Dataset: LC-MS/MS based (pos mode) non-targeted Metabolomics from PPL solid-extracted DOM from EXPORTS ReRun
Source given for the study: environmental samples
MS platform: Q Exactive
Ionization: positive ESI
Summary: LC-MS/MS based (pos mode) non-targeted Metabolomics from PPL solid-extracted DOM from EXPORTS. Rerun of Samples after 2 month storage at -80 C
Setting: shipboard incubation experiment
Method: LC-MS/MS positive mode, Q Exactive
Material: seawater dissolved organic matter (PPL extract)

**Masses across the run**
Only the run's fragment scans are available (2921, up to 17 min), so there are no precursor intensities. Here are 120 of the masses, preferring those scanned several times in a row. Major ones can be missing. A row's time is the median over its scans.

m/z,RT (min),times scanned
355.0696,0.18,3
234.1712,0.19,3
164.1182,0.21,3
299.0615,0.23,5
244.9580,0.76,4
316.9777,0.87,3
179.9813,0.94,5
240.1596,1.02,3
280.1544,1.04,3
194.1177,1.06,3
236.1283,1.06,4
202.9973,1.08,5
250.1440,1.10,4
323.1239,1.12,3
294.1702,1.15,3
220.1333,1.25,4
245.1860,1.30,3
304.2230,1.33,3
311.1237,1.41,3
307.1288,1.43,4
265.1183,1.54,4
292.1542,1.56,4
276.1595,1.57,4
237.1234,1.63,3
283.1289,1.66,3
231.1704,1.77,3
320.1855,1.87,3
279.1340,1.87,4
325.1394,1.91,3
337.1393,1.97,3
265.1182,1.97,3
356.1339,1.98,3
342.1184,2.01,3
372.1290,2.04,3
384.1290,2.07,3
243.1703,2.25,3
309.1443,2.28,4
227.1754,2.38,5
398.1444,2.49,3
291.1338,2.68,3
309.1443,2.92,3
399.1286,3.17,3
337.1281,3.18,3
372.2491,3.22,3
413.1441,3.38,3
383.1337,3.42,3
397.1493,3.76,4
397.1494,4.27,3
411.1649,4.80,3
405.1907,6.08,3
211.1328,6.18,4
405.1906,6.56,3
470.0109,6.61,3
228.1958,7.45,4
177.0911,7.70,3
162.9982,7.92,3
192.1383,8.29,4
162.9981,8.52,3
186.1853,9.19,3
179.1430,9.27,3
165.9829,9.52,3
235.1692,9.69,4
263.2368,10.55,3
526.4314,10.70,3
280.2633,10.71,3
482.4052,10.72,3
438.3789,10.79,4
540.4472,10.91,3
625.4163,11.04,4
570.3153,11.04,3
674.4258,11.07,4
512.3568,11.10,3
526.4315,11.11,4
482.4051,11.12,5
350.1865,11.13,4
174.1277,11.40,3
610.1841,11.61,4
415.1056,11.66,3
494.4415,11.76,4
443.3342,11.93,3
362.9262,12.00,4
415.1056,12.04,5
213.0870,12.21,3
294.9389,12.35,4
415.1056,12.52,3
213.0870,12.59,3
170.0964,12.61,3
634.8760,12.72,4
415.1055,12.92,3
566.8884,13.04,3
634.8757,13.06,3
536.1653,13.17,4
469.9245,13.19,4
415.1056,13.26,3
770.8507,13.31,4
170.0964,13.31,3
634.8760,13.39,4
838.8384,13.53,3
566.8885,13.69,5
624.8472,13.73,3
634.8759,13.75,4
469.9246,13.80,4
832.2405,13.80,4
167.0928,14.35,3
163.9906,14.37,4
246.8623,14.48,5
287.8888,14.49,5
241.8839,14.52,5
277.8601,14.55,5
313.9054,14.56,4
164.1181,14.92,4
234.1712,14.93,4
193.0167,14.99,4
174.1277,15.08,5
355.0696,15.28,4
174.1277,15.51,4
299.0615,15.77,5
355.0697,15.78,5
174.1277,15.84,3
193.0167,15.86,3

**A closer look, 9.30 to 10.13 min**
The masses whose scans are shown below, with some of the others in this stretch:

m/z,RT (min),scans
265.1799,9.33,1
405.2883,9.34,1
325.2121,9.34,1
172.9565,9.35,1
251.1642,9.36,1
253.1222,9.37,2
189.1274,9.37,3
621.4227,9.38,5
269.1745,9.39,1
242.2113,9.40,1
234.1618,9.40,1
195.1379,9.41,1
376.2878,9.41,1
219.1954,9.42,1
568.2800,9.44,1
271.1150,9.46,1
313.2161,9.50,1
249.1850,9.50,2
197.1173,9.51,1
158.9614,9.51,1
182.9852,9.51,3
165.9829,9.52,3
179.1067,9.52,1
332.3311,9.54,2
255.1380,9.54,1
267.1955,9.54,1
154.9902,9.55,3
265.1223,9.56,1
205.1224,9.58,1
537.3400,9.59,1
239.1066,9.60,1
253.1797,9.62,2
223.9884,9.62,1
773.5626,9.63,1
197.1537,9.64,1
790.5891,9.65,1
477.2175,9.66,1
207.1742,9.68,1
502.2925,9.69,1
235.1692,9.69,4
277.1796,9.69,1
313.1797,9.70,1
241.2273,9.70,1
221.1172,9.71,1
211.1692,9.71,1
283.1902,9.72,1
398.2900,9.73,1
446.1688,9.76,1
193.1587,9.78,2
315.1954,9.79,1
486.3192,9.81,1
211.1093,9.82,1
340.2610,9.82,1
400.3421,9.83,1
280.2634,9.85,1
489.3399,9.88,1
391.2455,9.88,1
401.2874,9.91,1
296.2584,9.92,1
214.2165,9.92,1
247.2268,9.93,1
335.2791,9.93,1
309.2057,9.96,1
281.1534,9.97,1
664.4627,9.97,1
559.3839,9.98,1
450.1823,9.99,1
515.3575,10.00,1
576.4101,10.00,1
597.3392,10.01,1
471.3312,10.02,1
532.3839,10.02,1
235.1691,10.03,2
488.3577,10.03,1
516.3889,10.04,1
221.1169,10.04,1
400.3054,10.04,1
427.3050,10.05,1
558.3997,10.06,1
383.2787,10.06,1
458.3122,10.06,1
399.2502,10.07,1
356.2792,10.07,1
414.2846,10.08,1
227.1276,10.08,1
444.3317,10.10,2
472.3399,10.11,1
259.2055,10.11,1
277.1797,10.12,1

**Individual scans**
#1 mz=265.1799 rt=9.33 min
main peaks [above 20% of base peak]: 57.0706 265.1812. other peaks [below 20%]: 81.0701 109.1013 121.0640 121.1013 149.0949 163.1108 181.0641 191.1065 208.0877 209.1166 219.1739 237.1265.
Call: Composition C16H25O3+; not identified further. A better scan would help confirm this. Estimated probability 0.98.
Peaks:
57.0706 = C4H9+
191.1065 = C12H15O2+ loss of C4H10O
219.1739 = C15H23O+ loss of CH2O2
265.1812 = C16H25O3+ precursor

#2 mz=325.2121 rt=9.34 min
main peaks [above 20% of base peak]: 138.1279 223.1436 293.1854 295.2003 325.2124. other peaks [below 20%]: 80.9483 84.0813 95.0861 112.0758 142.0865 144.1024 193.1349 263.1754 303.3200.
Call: Tentative composition C17H29N2O4+. Estimated probability 0.59.
Peaks:
84.0813 = C5H10N+
95.0861 = C7H11+
112.0758 = C6H10NO+
138.1279 = C9H16N+
142.0865 = C7H12NO2+
144.1024 = C7H14NO2+
193.1349 = C11H17N2O+
263.1754 = C15H23N2O2+ loss of C2H6O2
325.2124 = C17H29N2O4+ precursor

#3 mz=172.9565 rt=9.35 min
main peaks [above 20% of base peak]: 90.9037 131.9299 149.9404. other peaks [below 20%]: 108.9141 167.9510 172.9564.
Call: Reads as inorganic or metal-containing ion. Estimated probability 0.80.

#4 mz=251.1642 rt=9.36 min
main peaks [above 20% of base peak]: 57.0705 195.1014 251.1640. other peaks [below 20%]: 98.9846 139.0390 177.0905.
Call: [M+H]+ of C15H22O3, probably 3,5-Di-Tert-Butyl-4-Hydroxybenzoic Acid, CC(C)(C)c1cc(C(=O)O)cc(C(C)(C)C)c1O. Estimated probability 0.71.
Structure candidates for C15H22O3 [M+H]+, most likely first:
3,5-Di-Tert-Butyl-4-Hydroxybenzoic Acid, CC(C)(C)c1cc(C(=O)O)cc(C(C)(C)C)c1O (0.71)
something else (0.29)
Peaks:
57.0705 = C4H9+ (piece *C(C)(C)C)
139.0390 = C7H7O3+
195.1014 = C11H15O3+ (piece *c1cc(C(=O)O)cc(C(C)(C)C)c1O)
251.1640 = C15H23O3+ precursor

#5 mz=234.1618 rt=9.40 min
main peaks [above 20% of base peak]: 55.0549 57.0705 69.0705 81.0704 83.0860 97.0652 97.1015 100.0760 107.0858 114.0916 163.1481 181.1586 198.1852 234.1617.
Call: Tentative composition C12H25ClNO+. Estimated probability 0.54.
Structure candidates for C12H24ClNO [M+H]+, most likely first:
12-chlorododecanamide, NC(=O)CCCCCCCCCCCCl (0.37)
something else (0.63)
Peaks:
55.0549 = C4H7+
57.0705 = C4H9+
69.0705 = C5H9+
81.0704 = C6H9+
83.0860 = C6H11+
97.0652 = C6H9O+
97.1015 = C7H13+
100.0760 = C5H10NO+
107.0858 = C8H11+
114.0916 = C6H12NO+
198.1852 = C12H24NO+ loss of HCl
234.1617 = C12H25ClNO+ precursor

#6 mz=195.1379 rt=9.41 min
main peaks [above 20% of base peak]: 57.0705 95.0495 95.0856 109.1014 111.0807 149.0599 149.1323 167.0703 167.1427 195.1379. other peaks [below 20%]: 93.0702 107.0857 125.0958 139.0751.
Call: Likely formula C12H18O2 ([M+H]+, ion C12H19O2+). Estimated probability 0.83.
Peaks:
57.0705 = C4H9+
93.0702 = C7H9+
95.0495 = C6H7O+
95.0856 = C7H11+
107.0857 = C8H11+ loss of C4H8O2
109.1014 = C8H13+ loss of C4H6O2
111.0807 = C7H11O+ loss of C5H8O
125.0958 = C8H13O+ loss of C4H6O
139.0751 = C8H11O2+ loss of C4H8
149.1323 = C11H17+ loss of CH2O2
167.1427 = C11H19O+ loss of CO
195.1379 = C12H19O2+ precursor

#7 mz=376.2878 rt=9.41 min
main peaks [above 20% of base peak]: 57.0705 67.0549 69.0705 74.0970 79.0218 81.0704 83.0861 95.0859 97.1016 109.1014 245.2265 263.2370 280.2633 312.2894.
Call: Formula candidates: C20H42NO3S+ 0.62. The first would be C20H41NO3S as [M+H]+. Assuming C20H42NO3S+: fragment formulas: 280.2633 C18H34NO+, 263.2370 C18H31O+, 245.2265 C18H29+, 109.1014 C8H13+, 97.1016 C7H13+, 95.0859 C7H11+, 83.0861 C6H11+, 81.0704 C6H9+, 79.0218 C2H7OS+, 74.0970 C4H12N+, 69.0705 C5H9+, 67.0549 C5H7+, 57.0705 C4H9+. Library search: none.

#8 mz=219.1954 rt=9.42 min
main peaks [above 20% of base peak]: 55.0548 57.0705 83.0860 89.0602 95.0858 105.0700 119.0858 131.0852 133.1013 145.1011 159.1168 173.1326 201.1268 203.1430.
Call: Composition C12H27O3+; not identified further.

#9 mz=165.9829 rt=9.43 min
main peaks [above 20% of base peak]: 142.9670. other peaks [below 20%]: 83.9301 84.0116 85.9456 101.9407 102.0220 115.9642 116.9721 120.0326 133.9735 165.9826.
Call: Reads as inorganic or metal-containing ion. Estimated probability 0.80.

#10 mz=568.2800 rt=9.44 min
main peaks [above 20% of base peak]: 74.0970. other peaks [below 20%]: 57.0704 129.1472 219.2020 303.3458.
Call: Fragments with one fitting formula: 74.0970 C4H12N+, 57.0704 C4H9+. No formula scored well. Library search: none.

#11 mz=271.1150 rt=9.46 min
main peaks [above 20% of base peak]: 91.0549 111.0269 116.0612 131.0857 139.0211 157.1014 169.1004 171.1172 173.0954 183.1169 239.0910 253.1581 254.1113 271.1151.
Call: Composition C17H19OS+; not identified further. Estimated probability 0.97.
Peaks:
91.0549 = C7H7+
111.0269 = C6H7S+
131.0857 = C10H11+
139.0211 = C7H7OS+
157.1014 = C12H13+
171.1172 = C13H15+ loss of C4H4OS
183.1169 = C14H15+ loss of C3H4OS
271.1151 = C17H19OS+ precursor

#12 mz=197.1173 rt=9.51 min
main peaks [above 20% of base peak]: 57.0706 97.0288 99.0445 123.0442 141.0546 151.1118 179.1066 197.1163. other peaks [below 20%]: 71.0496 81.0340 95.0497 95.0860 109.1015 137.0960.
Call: Likely formula C11H16O3 ([M+H]+, ion C11H17O3+). Estimated probability 0.80.
Peaks:
57.0706 = C4H9+
71.0496 = C4H7O+
81.0340 = C5H5O+
95.0497 = C6H7O+
95.0860 = C7H11+
97.0288 = C5H5O2+
99.0445 = C5H7O2+ loss of C6H10O
109.1015 = C8H13+ loss of C3H4O3
123.0442 = C7H7O2+ loss of C4H10O
137.0960 = C9H13O+ loss of C2H4O2
141.0546 = C7H9O3+ loss of C4H8
151.1118 = C10H15O+ loss of CH2O2
179.1066 = C11H15O2+ loss of H2O
197.1163 = C11H17O3+ precursor

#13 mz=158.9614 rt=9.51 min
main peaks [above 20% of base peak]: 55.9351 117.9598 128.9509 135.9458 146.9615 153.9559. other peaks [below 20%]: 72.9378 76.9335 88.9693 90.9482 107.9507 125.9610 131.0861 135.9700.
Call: Reads as salt cluster ion. Estimated probability 0.80.

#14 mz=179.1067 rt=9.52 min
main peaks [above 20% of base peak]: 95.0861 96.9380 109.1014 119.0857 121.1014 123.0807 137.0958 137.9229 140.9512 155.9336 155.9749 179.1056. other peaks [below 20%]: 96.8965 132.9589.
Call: Likely formula C11H14O2 ([M+H]+, ion C11H15O2+).

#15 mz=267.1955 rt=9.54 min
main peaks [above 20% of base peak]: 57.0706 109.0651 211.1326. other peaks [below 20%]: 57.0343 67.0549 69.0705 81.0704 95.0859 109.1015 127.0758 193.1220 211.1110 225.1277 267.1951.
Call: Likely formula C16H26O3 ([M+H]+, ion C16H27O3+). Estimated probability 0.88.
Peaks:
57.0343 = C3H5O+
57.0706 = C4H9+
67.0549 = C5H7+
69.0705 = C5H9+
81.0704 = C6H9+
95.0859 = C7H11+
109.0651 = C7H9O+
109.1015 = C8H13+
127.0758 = C7H11O2+
193.1220 = C12H17O2+ loss of C4H10O
211.1326 = C12H19O3+ loss of C4H8
267.1951 = C16H27O3+ precursor

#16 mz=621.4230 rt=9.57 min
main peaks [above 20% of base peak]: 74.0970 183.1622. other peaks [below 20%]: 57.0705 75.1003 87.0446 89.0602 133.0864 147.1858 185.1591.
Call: Fragments with one fitting formula: 133.0864 C6H13O3+, 89.0602 C4H9O2+, 74.0970 C4H12N+. No formula scored well. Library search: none.

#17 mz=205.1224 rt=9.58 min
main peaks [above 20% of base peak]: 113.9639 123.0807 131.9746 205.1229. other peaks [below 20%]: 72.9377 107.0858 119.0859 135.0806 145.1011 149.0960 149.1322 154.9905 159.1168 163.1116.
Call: Composition C13H17O2+; not identified further.

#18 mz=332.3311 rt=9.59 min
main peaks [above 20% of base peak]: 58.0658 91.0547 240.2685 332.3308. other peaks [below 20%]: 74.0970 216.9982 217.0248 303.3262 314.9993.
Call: [M]+ of C23H42N; probably Benzyl-dimethyl-tetradecylammonium, CCCCCCCCCCCCCC[N+](C)(C)Cc1ccccc1 or a near isomer. Estimated probability 0.79.
Peaks:
58.0658 = C3H8N+
91.0547 = C7H7+
240.2685 = C16H34N+ loss of C7H8
332.3308 = C23H42N+ precursor

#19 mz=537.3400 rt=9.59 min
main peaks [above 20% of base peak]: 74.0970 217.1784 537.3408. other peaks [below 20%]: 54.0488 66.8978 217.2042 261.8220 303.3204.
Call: Tentative composition C28H50NaO8+. Another ion of the same compound would help confirm this.

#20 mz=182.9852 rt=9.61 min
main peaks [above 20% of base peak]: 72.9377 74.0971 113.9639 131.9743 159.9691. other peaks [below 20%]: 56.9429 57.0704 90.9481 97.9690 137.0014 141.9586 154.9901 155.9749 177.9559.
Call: Reads as inorganic or metal-containing ion. Estimated probability 0.80.

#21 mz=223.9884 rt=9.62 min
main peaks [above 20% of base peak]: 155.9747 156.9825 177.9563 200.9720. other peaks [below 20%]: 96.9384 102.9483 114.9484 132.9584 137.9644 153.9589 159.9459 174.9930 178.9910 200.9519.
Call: Reads as inorganic or metal-containing ion. Estimated probability 0.80.

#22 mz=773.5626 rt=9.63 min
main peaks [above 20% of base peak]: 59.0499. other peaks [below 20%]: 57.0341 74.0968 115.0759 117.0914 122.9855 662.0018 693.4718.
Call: [M+H]+ of C39H80O14, probably CC(O)COC(C)COC(C)COC(C)COC(C)COC(C)COC(C)COC(C)COC(C)COC(C)COC(C)COC(C)COC(C)CO. Estimated probability 0.76.
Structure candidates for C39H80O14 [M+H]+, most likely first:
CC(O)COC(C)COC(C)COC(C)COC(C)COC(C)COC(C)COC(C)COC(C)COC(C)COC(C)COC(C)COC(C)CO (0.76)
something else (0.24)
Peaks:
57.0341 = C3H5O+
59.0499 = C3H7O+
115.0759 = C6H11O2+
117.0914 = C6H13O2+

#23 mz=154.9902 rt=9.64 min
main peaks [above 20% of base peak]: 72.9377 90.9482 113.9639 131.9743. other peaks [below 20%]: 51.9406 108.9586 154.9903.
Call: Reads as inorganic or metal-containing ion. Estimated probability 0.80.

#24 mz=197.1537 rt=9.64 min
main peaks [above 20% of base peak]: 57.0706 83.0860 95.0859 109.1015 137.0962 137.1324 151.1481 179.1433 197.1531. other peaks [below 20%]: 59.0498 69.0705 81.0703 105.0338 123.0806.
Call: Likely formula C12H20O2 ([M+H]+, ion C12H21O2+). Estimated probability 0.80.
Peaks:
57.0706 = C4H9+
59.0498 = C3H7O+
69.0705 = C5H9+
81.0703 = C6H9+
83.0860 = C6H11+
95.0859 = C7H11+
109.1015 = C8H13+ loss of C4H8O2
123.0806 = C8H11O+ loss of C4H10O
137.0962 = C9H13O+ loss of C3H8O
137.1324 = C10H17+ loss of C2H4O2
151.1481 = C11H19+ loss of CH2O2
179.1433 = C12H19O+ loss of H2O
197.1531 = C12H21O2+ precursor

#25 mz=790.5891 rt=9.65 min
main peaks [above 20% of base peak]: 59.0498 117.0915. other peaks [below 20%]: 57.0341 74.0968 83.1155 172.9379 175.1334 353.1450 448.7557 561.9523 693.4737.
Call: Elutes with scan 22, and together they fit one molecule, C39H80O14, as [M+H]+ there and [M+NH4]+ here. [M+NH4]+ of C39H80O14, probably CC(O)COC(C)COC(C)COC(C)COC(C)COC(C)COC(C)COC(C)COC(C)COC(C)COC(C)COC(C)COC(C)CO. Estimated probability 0.74. Likely class: Organooxygen compounds.
Structure candidates for C39H80O14 [M+NH4]+, most likely first:
CC(O)COC(C)COC(C)COC(C)COC(C)COC(C)COC(C)COC(C)COC(C)COC(C)COC(C)COC(C)COC(C)CO (0.74)
something else (0.26)
Peaks:
57.0341 = C3H5O+
59.0498 = C3H7O+
117.0915 = C6H13O2+
175.1334 = C9H19O3+
353.1450 = C14H25O10+

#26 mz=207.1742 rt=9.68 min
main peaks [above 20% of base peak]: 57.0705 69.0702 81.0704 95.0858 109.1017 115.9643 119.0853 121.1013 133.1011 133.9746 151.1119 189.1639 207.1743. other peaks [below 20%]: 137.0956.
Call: Likely formula C14H22O ([M+H]+, ion C14H23O+). Estimated probability 0.86.
Peaks:
57.0705 = C4H9+
69.0702 = C5H9+
81.0704 = C6H9+
95.0858 = C7H11+
109.1017 = C8H13+ loss of C6H10O
119.0853 = C9H11+ loss of C5H12O
121.1013 = C9H13+ loss of C5H10O
133.1011 = C10H13+ loss of C4H10O
137.0956 = C9H13O+ loss of C5H10
151.1119 = C10H15O+ loss of C4H8
189.1639 = C14H21+ loss of H2O
207.1743 = C14H23O+ precursor

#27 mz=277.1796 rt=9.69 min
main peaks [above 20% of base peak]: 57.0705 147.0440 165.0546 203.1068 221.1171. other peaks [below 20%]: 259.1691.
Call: [M+H]+ of C17H24O3, probably 3,5-Di-tert-butyl-4-hydroxycinnamic acid, (E)-, CC(C)(C)c1cc(C=CC(=O)O)cc(C(C)(C)C)c1O. Estimated probability 0.71.
Structure candidates for C17H24O3 [M+H]+, most likely first:
3,5-Di-tert-butyl-4-hydroxycinnamic acid, (E)-, CC(C)(C)c1cc(C=CC(=O)O)cc(C(C)(C)C)c1O (0.71)
6,8-ditert-butyl-2-hydroxy-2,3-dihydrochromen-4-one, CC(C)(C)c1cc2c(c(C(C)(C)C)c1)OC(O)CC2=O (0.04)
something else (0.25)
Peaks:
57.0705 = C4H9+ (piece *C(C)(C)C)
147.0440 = C9H7O2+ coumaroyl acylium
165.0546 = C9H9O3+
203.1068 = C13H15O2+ loss of C4H10O
221.1171 = C13H17O3+ (piece *c1cc(C=CC(=O)O)cc(C(C)(C)C)c1O)
259.1691 = C17H23O2+ loss of H2O

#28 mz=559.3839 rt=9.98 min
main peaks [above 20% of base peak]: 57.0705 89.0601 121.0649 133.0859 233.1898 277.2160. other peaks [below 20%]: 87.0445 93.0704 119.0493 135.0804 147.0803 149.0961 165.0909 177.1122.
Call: [M+H]+ of C30H54O9, probably Anapoe-X-114, CC(C)(C)CC(C)(C)c1ccc(OCCOCCOCCOCCOCCOCCOCCOCCO)cc1. Estimated probability 0.70. Likely class: Benzene and substituted derivatives.
Structure candidates for C30H54O9 [M+H]+, most likely first:
Anapoe-X-114, CC(C)(C)CC(C)(C)c1ccc(OCCOCCOCCOCCOCCOCCOCCOCCO)cc1 (0.70)
something else (0.30)
Peaks:
57.0705 = C4H9+ (piece *C(C)(C)C)
87.0445 = C4H7O2+
89.0601 = C4H9O2+ (piece *CCOCCO)
93.0704 = C7H9+
121.0649 = C8H9O+
133.0859 = C6H13O3+ (piece *CCOCCOCCO)
147.0803 = C10H11O+
149.0961 = C10H13O+
165.0909 = C10H13O2+
177.1122 = C8H17O4+ (piece *CCOCCOCCOCCO)
233.1898 = C16H25O+ (piece *CCOc1ccc(C(C)(C)CC(C)(C)C)cc1)
277.2160 = C18H29O2+ (piece *CCOCCOc1ccc(C(C)(C)CC(C)(C)C)cc1)

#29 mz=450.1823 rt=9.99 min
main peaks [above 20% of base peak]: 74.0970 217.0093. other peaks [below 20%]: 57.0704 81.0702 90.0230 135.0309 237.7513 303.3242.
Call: Fragments with one fitting formula: 135.0309 C5H3N4O+, 74.0970 C4H12N+, 57.0704 C4H9+. No formula scored well. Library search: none.

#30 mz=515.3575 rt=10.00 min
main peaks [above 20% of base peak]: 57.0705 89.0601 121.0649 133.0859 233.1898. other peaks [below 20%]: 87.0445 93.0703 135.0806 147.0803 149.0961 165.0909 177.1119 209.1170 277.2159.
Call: [M+H]+ of C28H50O8, probably CC(C)(C)CC(C)(C)c1ccc(OCCOCCOCCOCCOCCOCCOCCO)cc1. Estimated probability 0.72.
Structure candidates for C28H50O8 [M+H]+, most likely first:
CC(C)(C)CC(C)(C)c1ccc(OCCOCCOCCOCCOCCOCCOCCO)cc1 (0.72)
something else (0.28)
Peaks:
57.0705 = C4H9+ (piece *C(C)(C)C)
87.0445 = C4H7O2+
93.0703 = C7H9+
121.0649 = C8H9O+
147.0803 = C10H11O+
149.0961 = C10H13O+
165.0909 = C10H13O2+
209.1170 = C12H17O3+
233.1898 = C16H25O+ (piece *CCOc1ccc(C(C)(C)CC(C)(C)C)cc1)
277.2159 = C18H29O2+ (piece *CCOCCOc1ccc(C(C)(C)CC(C)(C)C)cc1)

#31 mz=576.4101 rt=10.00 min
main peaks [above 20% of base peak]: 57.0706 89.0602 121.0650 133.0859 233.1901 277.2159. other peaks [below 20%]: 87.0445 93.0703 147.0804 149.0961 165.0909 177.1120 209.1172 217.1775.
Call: Elutes with scan 28, and the two masses fit one molecule, C30H54O9, as [M+H]+ there and [M+NH4]+ here. [M+NH4]+ of C30H54O9; best candidate, uncertain: Anapoe-X-114, CC(C)(C)CC(C)(C)c1ccc(OCCOCCOCCOCCOCCOCCOCCOCCO)cc1. Estimated probability 0.53.
Structure candidates for C30H54O9 [M+NH4]+, most likely first:
Anapoe-X-114, CC(C)(C)CC(C)(C)c1ccc(OCCOCCOCCOCCOCCOCCOCCOCCO)cc1 (0.53)
CCCCCCCCc1ccc(OCCOCCOCCOCCOCCOCCOCCOCCO)cc1 (0.11)
something else (0.36)
Peaks:
57.0706 = C4H9+
87.0445 = C4H7O2+
89.0602 = C4H9O2+
121.0650 = C8H9O+
133.0859 = C6H13O3+
147.0804 = C10H11O+
165.0909 = C10H13O2+
177.1120 = C8H17O4+
209.1172 = C12H17O3+
233.1901 = C16H25O+
277.2159 = C18H29O2+

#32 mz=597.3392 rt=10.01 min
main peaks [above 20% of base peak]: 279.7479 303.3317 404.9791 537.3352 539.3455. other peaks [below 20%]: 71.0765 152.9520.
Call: Comes out with scan 28, and together they fit one molecule, C30H54O9, as [M+H]+ there and [M+K]+ here. That would make the ion C30H54KO9+.

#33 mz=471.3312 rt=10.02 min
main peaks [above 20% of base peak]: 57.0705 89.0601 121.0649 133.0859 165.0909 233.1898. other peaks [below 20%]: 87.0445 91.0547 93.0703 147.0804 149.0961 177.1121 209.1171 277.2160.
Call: [M+H]+ of C26H46O7, probably CC(C)(C)CC(C)(C)c1ccc(OCCOCCOCCOCCOCCOCCO)cc1. Estimated probability 0.77.
Structure candidates for C26H46O7 [M+H]+, most likely first:
CC(C)(C)CC(C)(C)c1ccc(OCCOCCOCCOCCOCCOCCO)cc1 (0.77)
something else (0.23)
Peaks:
57.0705 = C4H9+ (piece *C(C)(C)C)
87.0445 = C4H7O2+
93.0703 = C7H9+
121.0649 = C8H9O+
147.0804 = C10H11O+
149.0961 = C10H13O+
165.0909 = C10H13O2+
209.1171 = C12H17O3+
233.1898 = C16H25O+ (piece *CCOc1ccc(C(C)(C)CC(C)(C)C)cc1)
277.2160 = C18H29O2+ (piece *CCOCCOc1ccc(C(C)(C)CC(C)(C)C)cc1)

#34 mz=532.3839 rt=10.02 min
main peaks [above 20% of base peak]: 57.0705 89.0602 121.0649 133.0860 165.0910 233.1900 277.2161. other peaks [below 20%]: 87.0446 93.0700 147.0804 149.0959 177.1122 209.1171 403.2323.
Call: Comes out with scan 30, and the two masses fit one molecule, C28H50O8, as [M+H]+ there and [M+NH4]+ here. [M+NH4]+ of C28H50O8, probably CC(C)(C)CC(C)(C)c1ccc(OCCOCCOCCOCCOCCOCCOCCO)cc1. Estimated probability 0.78.
Structure candidates for C28H50O8 [M+NH4]+, most likely first:
CC(C)(C)CC(C)(C)c1ccc(OCCOCCOCCOCCOCCOCCOCCO)cc1 (0.78)
something else (0.22)
Peaks:
57.0705 = C4H9+ (piece *C(C)(C)C)
87.0446 = C4H7O2+
121.0649 = C8H9O+
147.0804 = C10H11O+
165.0910 = C10H13O2+
209.1171 = C12H17O3+
233.1900 = C16H25O+ (piece *CCOc1ccc(C(C)(C)CC(C)(C)C)cc1)
277.2161 = C18H29O2+ (piece *CCOCCOc1ccc(C(C)(C)CC(C)(C)C)cc1)

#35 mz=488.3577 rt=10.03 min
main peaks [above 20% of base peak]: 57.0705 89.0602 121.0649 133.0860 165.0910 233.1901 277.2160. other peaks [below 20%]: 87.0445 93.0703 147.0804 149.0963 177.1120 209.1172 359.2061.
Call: Appears at about the same time as scan 33, and the two masses fit one molecule, C26H46O7, as [M+H]+ there and [M+NH4]+ here. [M+NH4]+ of C26H46O7, probably CC(C)(C)CC(C)(C)c1ccc(OCCOCCOCCOCCOCCOCCO)cc1. Estimated probability 0.78.
Structure candidates for C26H46O7 [M+NH4]+, most likely first:
CC(C)(C)CC(C)(C)c1ccc(OCCOCCOCCOCCOCCOCCO)cc1 (0.78)
something else (0.22)
Peaks:
57.0705 = C4H9+ (piece *C(C)(C)C)
87.0445 = C4H7O2+
93.0703 = C7H9+
121.0649 = C8H9O+
147.0804 = C10H11O+
165.0910 = C10H13O2+
209.1172 = C12H17O3+
233.1901 = C16H25O+ (piece *CCOc1ccc(C(C)(C)CC(C)(C)C)cc1)

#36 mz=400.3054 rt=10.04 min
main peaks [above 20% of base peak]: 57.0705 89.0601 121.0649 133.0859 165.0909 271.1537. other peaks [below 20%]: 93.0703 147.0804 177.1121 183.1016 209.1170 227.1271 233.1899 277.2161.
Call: [M+NH4]+ of C22H38O5, probably Triton X-45(n=4), CC(C)(C)CC(C)(C)c1ccc(OCCOCCOCCOCCO)cc1. Estimated probability 0.79. Likely class: Benzene and substituted derivatives.
Structure candidates for C22H38O5 [M+NH4]+, most likely first:
Triton X-45(n=4), CC(C)(C)CC(C)(C)c1ccc(OCCOCCOCCOCCO)cc1 (0.79)
something else (0.21)
Peaks:
57.0705 = C4H9+ (piece *C(C)(C)C)
93.0703 = C7H9+
121.0649 = C8H9O+
147.0804 = C10H11O+
165.0909 = C10H13O2+
183.1016 = C10H15O3+
209.1170 = C12H17O3+
271.1537 = C14H23O5+ (piece *c1ccc(OCCOCCOCCOCCO)cc1)

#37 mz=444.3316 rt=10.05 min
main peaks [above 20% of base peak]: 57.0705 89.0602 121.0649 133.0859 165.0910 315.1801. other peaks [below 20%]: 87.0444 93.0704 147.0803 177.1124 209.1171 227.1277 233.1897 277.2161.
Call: [M+NH4]+ of C24H42O6, probably CC(C)(C)CC(C)(C)c1ccc(OCCOCCOCCOCCOCCO)cc1. Estimated probability 0.77. Likely class: Benzene and substituted derivatives.
Structure candidates for C24H42O6 [M+NH4]+, most likely first:
CC(C)(C)CC(C)(C)c1ccc(OCCOCCOCCOCCOCCO)cc1 (0.77)
something else (0.23)
Peaks:
57.0705 = C4H9+ (piece *C(C)(C)C)
87.0444 = C4H7O2+
93.0704 = C7H9+
121.0649 = C8H9O+
147.0803 = C10H11O+
165.0910 = C10H13O2+
209.1171 = C12H17O3+
233.1897 = C16H25O+ (piece *CCOc1ccc(C(C)(C)CC(C)(C)C)cc1)
315.1801 = C16H27O6+ (piece *c1ccc(OCCOCCOCCOCCOCCO)cc1)

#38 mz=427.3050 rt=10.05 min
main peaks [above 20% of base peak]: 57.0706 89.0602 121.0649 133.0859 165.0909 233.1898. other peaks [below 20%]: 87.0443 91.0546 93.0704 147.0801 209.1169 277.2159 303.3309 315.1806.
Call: Elutes with scan 37, and together they fit one molecule, C24H42O6, as [M+NH4]+ there and [M+H]+ here. [M+H]+ of C24H42O6; best candidate, uncertain: CC(C)(C)CC(C)(C)c1ccc(OCCOCCOCCOCCOCCO)cc1. Estimated probability 0.70. Likely class: Benzene and substituted derivatives.
Structure candidates for C24H42O6 [M+H]+, most likely first:
CC(C)(C)CC(C)(C)c1ccc(OCCOCCOCCOCCOCCO)cc1 (0.70)
something else (0.30)
Peaks:
57.0706 = C4H9+
87.0443 = C4H7O2+
93.0704 = C7H9+
121.0649 = C8H9O+
147.0801 = C10H11O+
165.0909 = C10H13O2+
209.1169 = C12H17O3+
233.1898 = C16H25O+
277.2159 = C18H29O2+
315.1806 = C16H27O6+

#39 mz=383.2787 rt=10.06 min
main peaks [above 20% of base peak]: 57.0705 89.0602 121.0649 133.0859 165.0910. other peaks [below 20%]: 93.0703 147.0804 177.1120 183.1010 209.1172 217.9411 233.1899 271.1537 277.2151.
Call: Comes out with scan 36, and the two masses fit one molecule, C22H38O5, as [M+NH4]+ there and [M+H]+ here. [M+H]+ of C22H38O5, probably Triton X-45(n=4), CC(C)(C)CC(C)(C)c1ccc(OCCOCCOCCOCCO)cc1. Estimated probability 0.77.
Structure candidates for C22H38O5 [M+H]+, most likely first:
Triton X-45(n=4), CC(C)(C)CC(C)(C)c1ccc(OCCOCCOCCOCCO)cc1 (0.77)
something else (0.23)
Peaks:
57.0705 = C4H9+ (piece *C(C)(C)C)
93.0703 = C7H9+
121.0649 = C8H9O+
147.0804 = C10H11O+
165.0910 = C10H13O2+
209.1172 = C12H17O3+
233.1899 = C16H25O+ (piece *CCOc1ccc(C(C)(C)CC(C)(C)C)cc1)
271.1537 = C14H23O5+ (piece *c1ccc(OCCOCCOCCOCCO)cc1)

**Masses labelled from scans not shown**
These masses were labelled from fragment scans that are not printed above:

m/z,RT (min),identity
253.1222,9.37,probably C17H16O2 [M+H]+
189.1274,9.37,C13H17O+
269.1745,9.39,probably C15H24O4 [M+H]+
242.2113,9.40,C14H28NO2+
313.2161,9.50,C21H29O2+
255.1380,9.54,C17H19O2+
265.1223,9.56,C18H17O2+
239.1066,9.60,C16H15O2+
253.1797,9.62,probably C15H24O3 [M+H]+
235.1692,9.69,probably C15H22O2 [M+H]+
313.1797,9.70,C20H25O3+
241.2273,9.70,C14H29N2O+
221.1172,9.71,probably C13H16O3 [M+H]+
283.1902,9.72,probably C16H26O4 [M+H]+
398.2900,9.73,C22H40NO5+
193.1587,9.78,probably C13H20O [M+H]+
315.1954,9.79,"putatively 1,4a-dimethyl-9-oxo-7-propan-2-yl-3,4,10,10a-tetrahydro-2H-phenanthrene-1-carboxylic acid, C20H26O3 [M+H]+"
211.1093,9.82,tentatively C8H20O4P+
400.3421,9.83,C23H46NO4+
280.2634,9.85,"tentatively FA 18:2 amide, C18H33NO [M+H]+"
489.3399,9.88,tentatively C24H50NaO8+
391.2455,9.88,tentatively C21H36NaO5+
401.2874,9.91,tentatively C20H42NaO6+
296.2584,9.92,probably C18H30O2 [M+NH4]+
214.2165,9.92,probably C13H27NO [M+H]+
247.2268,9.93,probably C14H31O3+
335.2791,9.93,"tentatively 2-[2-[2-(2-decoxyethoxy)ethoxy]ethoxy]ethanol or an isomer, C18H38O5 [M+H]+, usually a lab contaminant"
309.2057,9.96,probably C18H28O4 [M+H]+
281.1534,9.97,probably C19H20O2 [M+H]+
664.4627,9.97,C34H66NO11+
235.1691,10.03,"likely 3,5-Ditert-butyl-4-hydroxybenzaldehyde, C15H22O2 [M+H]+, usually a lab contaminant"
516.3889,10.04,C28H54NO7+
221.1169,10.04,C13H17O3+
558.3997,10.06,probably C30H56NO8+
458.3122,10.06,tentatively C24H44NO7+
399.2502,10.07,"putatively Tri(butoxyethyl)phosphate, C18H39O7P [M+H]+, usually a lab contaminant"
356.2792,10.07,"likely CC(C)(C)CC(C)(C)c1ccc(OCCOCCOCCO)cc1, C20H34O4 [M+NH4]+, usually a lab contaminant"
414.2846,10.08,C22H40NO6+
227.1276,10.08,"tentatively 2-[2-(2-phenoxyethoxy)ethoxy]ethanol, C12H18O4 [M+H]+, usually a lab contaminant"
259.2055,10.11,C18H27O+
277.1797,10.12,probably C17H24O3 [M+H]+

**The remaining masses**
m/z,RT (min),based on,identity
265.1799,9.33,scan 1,probably C16H25O3+
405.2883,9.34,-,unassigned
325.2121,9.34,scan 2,tentatively C17H29N2O4+
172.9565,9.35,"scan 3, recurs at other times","probably an inorganic or metal-containing ion (perhaps background, or a peak's tail)"
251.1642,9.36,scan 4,"likely 3,5-Di-Tert-Butyl-4-Hydroxybenzoic Acid, C15H22O3 [M+H]+, usually a lab contaminant"
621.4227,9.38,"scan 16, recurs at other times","unassigned (perhaps background, or a peak's tail)"
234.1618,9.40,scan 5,tentatively C12H25ClNO+
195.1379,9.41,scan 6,probably C12H18O2 [M+H]+
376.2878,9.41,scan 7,unassigned
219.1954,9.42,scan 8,probably C12H27O3+
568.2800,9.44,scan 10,unassigned
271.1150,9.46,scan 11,C17H19OS+
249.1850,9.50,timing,probably [M+H-H2O]+ of the molecule that gives 267.1955 (C16H26O3)
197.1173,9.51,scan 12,probably C11H16O3 [M+H]+
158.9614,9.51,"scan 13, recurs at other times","probably a salt cluster ion (perhaps background, or a peak's tail)"
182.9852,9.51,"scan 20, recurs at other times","probably an inorganic or metal-containing ion (perhaps background, or a peak's tail)"
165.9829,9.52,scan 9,probably an inorganic or metal-containing ion
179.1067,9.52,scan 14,probably C11H14O2 [M+H]+
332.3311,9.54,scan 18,"likely Benzyl-dimethyl-tetradecylammonium or an isomer, C23H42N [M]+, usually a lab contaminant"
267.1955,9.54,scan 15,probably C16H26O3 [M+H]+
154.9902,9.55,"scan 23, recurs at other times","probably an inorganic or metal-containing ion (perhaps background, or a peak's tail)"
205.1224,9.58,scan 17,probably C13H17O2+
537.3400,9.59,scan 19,tentatively C28H50NaO8+
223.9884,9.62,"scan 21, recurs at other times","probably an inorganic or metal-containing ion (perhaps background, or a peak's tail)"
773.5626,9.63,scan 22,"likely CC(O)COC(C)COC(C)COC(C)COC(C)COC(C)COC(C)COC(C)COC(C)COC(C)COC(C)COC(C)COC(C)CO, C39H80O14 [M+H]+, usually a lab contaminant"
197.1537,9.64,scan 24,probably C12H20O2 [M+H]+
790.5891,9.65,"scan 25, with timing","probably [M+NH4]+ of the molecule that gives 773.5626 (C39H80O14), usually a lab contaminant"
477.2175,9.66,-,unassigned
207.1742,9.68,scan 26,probably C14H22O [M+H]+
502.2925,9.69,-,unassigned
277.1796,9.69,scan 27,"likely 3,5-Di-tert-butyl-4-hydroxycinnamic acid, (E)-, C17H24O3 [M+H]+, usually a lab contaminant"
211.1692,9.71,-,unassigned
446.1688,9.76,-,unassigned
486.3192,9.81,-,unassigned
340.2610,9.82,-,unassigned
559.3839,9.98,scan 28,"likely Anapoe-X-114, C30H54O9 [M+H]+, usually a lab contaminant"
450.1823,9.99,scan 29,unassigned
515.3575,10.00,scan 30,"likely CC(C)(C)CC(C)(C)c1ccc(OCCOCCOCCOCCOCCOCCOCCO)cc1, C28H50O8 [M+H]+, usually a lab contaminant"
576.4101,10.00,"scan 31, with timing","probably [M+NH4]+ of the molecule that gives 559.3839 (likely Anapoe-X-114), usually a lab contaminant"
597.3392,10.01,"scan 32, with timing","probably [M+K]+ of the molecule that gives 559.3839 (likely Anapoe-X-114), usually a lab contaminant"
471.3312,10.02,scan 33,"likely CC(C)(C)CC(C)(C)c1ccc(OCCOCCOCCOCCOCCOCCO)cc1, C26H46O7 [M+H]+, usually a lab contaminant"
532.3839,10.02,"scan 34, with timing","probably [M+NH4]+ of the molecule that gives 515.3575 (C28H50O8), usually a lab contaminant"
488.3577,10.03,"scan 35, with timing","probably [M+NH4]+ of the molecule that gives 471.3312 (C26H46O7), usually a lab contaminant"
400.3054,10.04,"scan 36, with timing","probably [M+NH4]+ of the molecule that gives 383.2787 (likely Triton X-45(n=4)), usually a lab contaminant"
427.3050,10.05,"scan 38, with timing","probably [M+H]+ of the molecule that gives 444.3317 (likely CC(C)(C)CC(C)(C)c1ccc(OCCOCCOCCOCCOCCO)cc1), usually a lab contaminant"
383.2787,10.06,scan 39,"likely Triton X-45(n=4), C22H38O5 [M+H]+, usually a lab contaminant"
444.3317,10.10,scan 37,"likely CC(C)(C)CC(C)(C)c1ccc(OCCOCCOCCOCCOCCO)cc1, C24H42O6 [M+NH4]+, usually a lab contaminant"
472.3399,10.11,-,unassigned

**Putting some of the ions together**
- At 9.54 min, 2 masses probably come from one molecule, C16H26O3: 267.1955 [M+H]+ and 249.1850 [M+H-H2O]+.
- At 9.63 min, 2 masses probably come from one molecule, likely CC(O)COC(C)COC(C)COC(C)COC(C)COC(C)COC(C)COC(C)COC(C)COC(C)COC(C)COC(C)COC(C)CO (C39H80O14), usually a lab contaminant: 773.5626 [M+H]+ and 790.5891 [M+NH4]+.
- At 9.98 min, 3 masses probably come from one molecule, likely Anapoe-X-114 (C30H54O9), usually a lab contaminant: 559.3839 [M+H]+, 576.4101 [M+NH4]+ and 597.3392 [M+K]+.
- At 10.00 min, 2 masses probably come from one molecule, likely CC(C)(C)CC(C)(C)c1ccc(OCCOCCOCCOCCOCCOCCOCCO)cc1 (C28H50O8), usually a lab contaminant: 515.3575 [M+H]+ and 532.3839 [M+NH4]+.
- At 10.02 min, 2 masses probably come from one molecule, likely CC(C)(C)CC(C)(C)c1ccc(OCCOCCOCCOCCOCCOCCO)cc1 (C26H46O7), usually a lab contaminant: 471.3312 [M+H]+ and 488.3577 [M+NH4]+.
- At 10.06 min, 2 masses probably come from one molecule, likely Triton X-45(n=4) (C22H38O5), usually a lab contaminant: 383.2787 [M+H]+ and 400.3054 [M+NH4]+.
- At 10.10 min, 2 masses probably come from one molecule, likely CC(C)(C)CC(C)(C)c1ccc(OCCOCCOCCOCCOCCO)cc1 (C24H42O6), usually a lab contaminant: 444.3317 [M+NH4]+ and 427.3050 [M+H]+.